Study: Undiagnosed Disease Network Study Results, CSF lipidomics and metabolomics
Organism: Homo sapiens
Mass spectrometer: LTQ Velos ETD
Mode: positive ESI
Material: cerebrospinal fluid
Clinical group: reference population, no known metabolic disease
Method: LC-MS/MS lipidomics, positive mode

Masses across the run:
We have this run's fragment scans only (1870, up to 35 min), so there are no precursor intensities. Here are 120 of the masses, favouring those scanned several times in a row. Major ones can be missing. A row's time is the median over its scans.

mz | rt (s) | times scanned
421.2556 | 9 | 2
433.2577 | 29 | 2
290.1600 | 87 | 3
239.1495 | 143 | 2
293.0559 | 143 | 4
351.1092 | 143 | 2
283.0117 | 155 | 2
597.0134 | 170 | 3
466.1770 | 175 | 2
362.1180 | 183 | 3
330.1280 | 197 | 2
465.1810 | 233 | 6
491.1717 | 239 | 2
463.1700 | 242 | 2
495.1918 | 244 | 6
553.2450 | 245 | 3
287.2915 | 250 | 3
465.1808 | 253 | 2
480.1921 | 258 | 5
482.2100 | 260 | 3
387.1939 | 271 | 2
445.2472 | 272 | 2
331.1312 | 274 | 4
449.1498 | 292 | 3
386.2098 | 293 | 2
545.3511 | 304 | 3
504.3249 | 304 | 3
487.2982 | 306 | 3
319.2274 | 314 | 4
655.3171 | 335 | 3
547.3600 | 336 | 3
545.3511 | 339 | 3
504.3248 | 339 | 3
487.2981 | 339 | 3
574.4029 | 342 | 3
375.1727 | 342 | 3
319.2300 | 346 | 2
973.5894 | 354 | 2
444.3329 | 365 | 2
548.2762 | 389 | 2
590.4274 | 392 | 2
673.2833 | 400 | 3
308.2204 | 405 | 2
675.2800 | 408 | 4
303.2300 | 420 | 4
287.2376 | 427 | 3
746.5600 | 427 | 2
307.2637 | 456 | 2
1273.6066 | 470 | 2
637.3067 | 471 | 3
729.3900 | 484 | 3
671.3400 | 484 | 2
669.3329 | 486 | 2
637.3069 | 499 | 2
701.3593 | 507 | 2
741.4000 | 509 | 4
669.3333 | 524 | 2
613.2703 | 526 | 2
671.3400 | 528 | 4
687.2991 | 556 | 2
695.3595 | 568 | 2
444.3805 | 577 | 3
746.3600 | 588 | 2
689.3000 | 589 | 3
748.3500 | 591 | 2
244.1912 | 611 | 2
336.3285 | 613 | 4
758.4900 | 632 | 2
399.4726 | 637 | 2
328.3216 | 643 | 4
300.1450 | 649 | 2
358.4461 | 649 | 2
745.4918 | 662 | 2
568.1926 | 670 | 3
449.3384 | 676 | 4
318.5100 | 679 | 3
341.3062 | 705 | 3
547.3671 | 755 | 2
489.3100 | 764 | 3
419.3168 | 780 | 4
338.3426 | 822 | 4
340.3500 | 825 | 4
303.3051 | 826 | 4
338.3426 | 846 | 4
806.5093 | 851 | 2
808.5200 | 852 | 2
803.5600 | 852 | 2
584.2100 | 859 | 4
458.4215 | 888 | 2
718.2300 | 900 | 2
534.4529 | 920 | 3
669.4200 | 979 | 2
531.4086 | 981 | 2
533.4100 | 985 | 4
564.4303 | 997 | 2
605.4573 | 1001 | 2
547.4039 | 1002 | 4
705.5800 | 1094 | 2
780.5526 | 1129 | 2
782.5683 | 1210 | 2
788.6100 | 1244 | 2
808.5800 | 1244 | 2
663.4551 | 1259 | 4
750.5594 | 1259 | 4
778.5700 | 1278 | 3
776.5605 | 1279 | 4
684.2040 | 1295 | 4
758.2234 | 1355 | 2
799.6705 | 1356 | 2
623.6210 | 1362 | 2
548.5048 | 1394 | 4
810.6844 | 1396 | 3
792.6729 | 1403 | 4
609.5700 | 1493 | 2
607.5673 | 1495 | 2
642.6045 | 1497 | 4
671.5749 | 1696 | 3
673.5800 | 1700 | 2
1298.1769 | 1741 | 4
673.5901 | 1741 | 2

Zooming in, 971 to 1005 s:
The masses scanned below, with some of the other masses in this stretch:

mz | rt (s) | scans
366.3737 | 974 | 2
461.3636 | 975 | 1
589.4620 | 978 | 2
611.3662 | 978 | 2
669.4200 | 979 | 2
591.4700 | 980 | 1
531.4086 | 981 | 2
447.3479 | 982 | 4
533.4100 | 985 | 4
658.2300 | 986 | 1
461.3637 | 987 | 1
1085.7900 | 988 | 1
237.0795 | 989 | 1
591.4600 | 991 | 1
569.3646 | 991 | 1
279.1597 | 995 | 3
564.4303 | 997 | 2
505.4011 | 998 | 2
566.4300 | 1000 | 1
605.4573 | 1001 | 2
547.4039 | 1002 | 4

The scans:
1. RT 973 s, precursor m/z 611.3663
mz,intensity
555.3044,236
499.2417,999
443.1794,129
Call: Best ion formula, uncertain: C40H52O3P+. Class: Benzene and substituted derivatives.
Candidates for C40H51O3P [M+H]+, with the chance of each: 0.10 CC(C)(C)c1ccc(OP(Oc2ccc(-c3ccccc3)cc2)Oc2ccc(C(C)(C)C)cc2C(C)(C)C)c(C(C)(C)C)c1 (in silico) | 0.90 other
Peak formulas, by exact mass: 555.3044: C36H44O3P+ (loss of C4H8) | 499.2417: C32H36O3P+ (loss of C8H16) | 443.1794: C28H28O3P+ (loss of C12H24)

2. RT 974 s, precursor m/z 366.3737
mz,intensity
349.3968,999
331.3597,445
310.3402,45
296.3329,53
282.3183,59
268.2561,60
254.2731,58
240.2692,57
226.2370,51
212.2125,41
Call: Best ion formula, uncertain: C24H48NO+. This scan alone may not settle the call. Much of the strong signal is not assigned to this ion.

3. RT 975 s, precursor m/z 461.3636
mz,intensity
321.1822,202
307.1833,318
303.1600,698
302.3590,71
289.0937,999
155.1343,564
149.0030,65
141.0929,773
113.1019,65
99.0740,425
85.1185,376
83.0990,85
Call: Ion formula C29H49O4+; adduct and structure open. This scan alone may not settle the call. Much of the strong signal is not assigned to this ion.

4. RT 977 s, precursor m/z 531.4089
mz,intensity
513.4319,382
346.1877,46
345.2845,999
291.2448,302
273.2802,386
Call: Ion formula C30H59O5S+; adduct and structure open. This scan alone may not settle the call.

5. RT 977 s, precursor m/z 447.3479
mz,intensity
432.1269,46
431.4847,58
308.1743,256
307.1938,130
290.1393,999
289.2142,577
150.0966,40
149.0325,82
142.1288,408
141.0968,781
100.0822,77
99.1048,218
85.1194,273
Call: Best ion formula, uncertain: C28H47O4+. This scan alone may not settle the call. Much of the strong signal is not assigned to this ion.

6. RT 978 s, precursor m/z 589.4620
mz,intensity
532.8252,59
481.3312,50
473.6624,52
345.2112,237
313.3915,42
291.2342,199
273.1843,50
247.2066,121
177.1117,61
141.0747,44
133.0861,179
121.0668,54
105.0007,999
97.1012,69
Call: Small ions: 133.0861 C6H13O3+, 97.1012 C7H13+. Commonly read as 133.0861 (polyethylene glycol unit), though other structures fit.

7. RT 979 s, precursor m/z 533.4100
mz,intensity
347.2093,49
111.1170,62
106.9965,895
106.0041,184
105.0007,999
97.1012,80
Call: Small ions: 111.1170 C8H15+, 97.1012 C7H13+.

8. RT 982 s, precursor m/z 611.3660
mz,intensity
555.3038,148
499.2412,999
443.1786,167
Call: Best ion formula, uncertain: C40H52O3P+. Class: Benzene and substituted derivatives.
Candidates for C40H51O3P [M+H]+, with the chance of each: 0.10 CC(C)(C)c1ccc(OP(Oc2ccc(-c3ccccc3)cc2)Oc2ccc(C(C)(C)C)cc2C(C)(C)C)c(C(C)(C)C)c1 (in silico) | 0.90 other
Peak formulas, by exact mass: 555.3038: C36H44O3P+ (loss of C4H8) | 499.2412: C32H36O3P+ (loss of C8H16) | 443.1786: C28H28O3P+ (loss of C12H24)

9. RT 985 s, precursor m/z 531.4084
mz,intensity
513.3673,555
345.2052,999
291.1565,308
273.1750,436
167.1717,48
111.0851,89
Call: Best ion formula, uncertain: C30H59O5S+. This scan alone may not settle the call. Much of the strong signal is not assigned to this ion.

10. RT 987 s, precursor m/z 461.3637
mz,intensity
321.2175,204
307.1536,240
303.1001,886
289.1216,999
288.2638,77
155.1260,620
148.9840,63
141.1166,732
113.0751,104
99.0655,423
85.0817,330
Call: Ion formula C29H49O4+; adduct and structure open. This scan alone may not settle the call. Much of the strong signal is not assigned to this ion.

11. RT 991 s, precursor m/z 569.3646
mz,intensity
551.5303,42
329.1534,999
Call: Best ion formula, uncertain: C30H58KO5S+. This ion alone may not settle the call.

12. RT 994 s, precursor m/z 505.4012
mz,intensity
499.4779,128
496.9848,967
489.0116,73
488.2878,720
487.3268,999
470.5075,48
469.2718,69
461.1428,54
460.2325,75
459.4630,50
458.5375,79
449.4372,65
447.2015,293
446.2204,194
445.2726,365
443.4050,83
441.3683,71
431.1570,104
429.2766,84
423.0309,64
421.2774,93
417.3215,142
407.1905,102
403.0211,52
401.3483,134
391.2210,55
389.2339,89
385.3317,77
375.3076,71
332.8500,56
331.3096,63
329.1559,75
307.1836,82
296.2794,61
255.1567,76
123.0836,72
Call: Best ion formula, uncertain: C30H53N2O4+. This scan alone may not settle the call. Much of the strong signal is not assigned to this ion.

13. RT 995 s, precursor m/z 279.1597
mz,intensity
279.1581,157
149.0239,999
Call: Likely formula C16H22O4 ([M+H]+, ion C16H23O4+). Class: Benzene and substituted derivatives.
Candidates for C16H22O4 [M+H]+, with the chance of each: 0.34 Dibutyl phthalate, CCCCOC(=O)c1ccccc1C(=O)OCCCC | 0.07 Diisobutyl phthalate, CC(C)COC(=O)c1ccccc1C(=O)OCC(C)C | 0.06 Octyl hydrogen phthalate, CCCCCCCCOC(=O)c1ccccc1C(=O)O | 0.53 other
Peak formulas, by exact mass: 279.1581: C16H23O4+ precursor | 149.0239: C8H5O3+ (loss of C8H18O)

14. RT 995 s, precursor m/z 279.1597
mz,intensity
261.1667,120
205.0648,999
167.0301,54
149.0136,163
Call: Ion formula C16H23O4+; adduct and structure open. This scan alone may not settle the call. Much of the strong signal is not assigned to this ion.

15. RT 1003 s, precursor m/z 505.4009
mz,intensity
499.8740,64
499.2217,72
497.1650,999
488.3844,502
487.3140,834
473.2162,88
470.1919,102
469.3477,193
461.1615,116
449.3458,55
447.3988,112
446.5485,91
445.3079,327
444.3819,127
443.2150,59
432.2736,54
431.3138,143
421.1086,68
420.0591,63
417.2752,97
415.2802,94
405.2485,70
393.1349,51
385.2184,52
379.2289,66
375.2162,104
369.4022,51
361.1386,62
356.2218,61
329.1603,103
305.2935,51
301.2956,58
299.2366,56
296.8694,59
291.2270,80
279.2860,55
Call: Best ion formula, uncertain: C30H53N2O4+. This scan alone may not settle the call.

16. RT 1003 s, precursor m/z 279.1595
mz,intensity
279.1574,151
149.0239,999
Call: [M+H]+ of C16H22O4; a weak lead is Dibutyl phthalate, CCCCOC(=O)c1ccccc1C(=O)OCCCC or something close to it.
Peak formulas, by exact mass: 279.1574: C16H23O4+ precursor | 149.0239: C8H5O3+ (loss of C8H18O)

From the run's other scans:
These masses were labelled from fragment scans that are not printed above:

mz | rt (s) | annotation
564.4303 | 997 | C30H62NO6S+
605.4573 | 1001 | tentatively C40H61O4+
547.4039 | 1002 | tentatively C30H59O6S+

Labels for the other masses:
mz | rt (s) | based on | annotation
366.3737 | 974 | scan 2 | tentatively C24H48NO+ (the spectrum may be mixed)
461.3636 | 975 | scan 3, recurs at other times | probably C29H49O4+ (the spectrum may be mixed) (perhaps background, or a peak's tail)
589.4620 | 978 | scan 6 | not assigned
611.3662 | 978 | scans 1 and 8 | tentatively C40H52O3P+
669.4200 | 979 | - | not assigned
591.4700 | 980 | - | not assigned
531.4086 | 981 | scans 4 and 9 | probably C30H59O5S+
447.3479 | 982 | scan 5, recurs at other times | tentatively C28H47O4+ (the spectrum may be mixed) (perhaps background, or a peak's tail)
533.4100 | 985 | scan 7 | not assigned
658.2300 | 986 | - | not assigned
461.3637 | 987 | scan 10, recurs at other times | probably C29H49O4+ (the spectrum may be mixed) (perhaps background, or a peak's tail)
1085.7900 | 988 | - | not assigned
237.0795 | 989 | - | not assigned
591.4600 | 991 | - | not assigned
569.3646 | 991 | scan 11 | tentatively C30H58KO5S+
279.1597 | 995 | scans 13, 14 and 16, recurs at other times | tentatively Dibutyl phthalate or an isomer, C16H22O4 [M+H]+, usually a lab contaminant (perhaps background, or a peak's tail)
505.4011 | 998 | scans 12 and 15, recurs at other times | tentatively C30H53N2O4+ (the spectrum may be mixed) (perhaps background, or a peak's tail)
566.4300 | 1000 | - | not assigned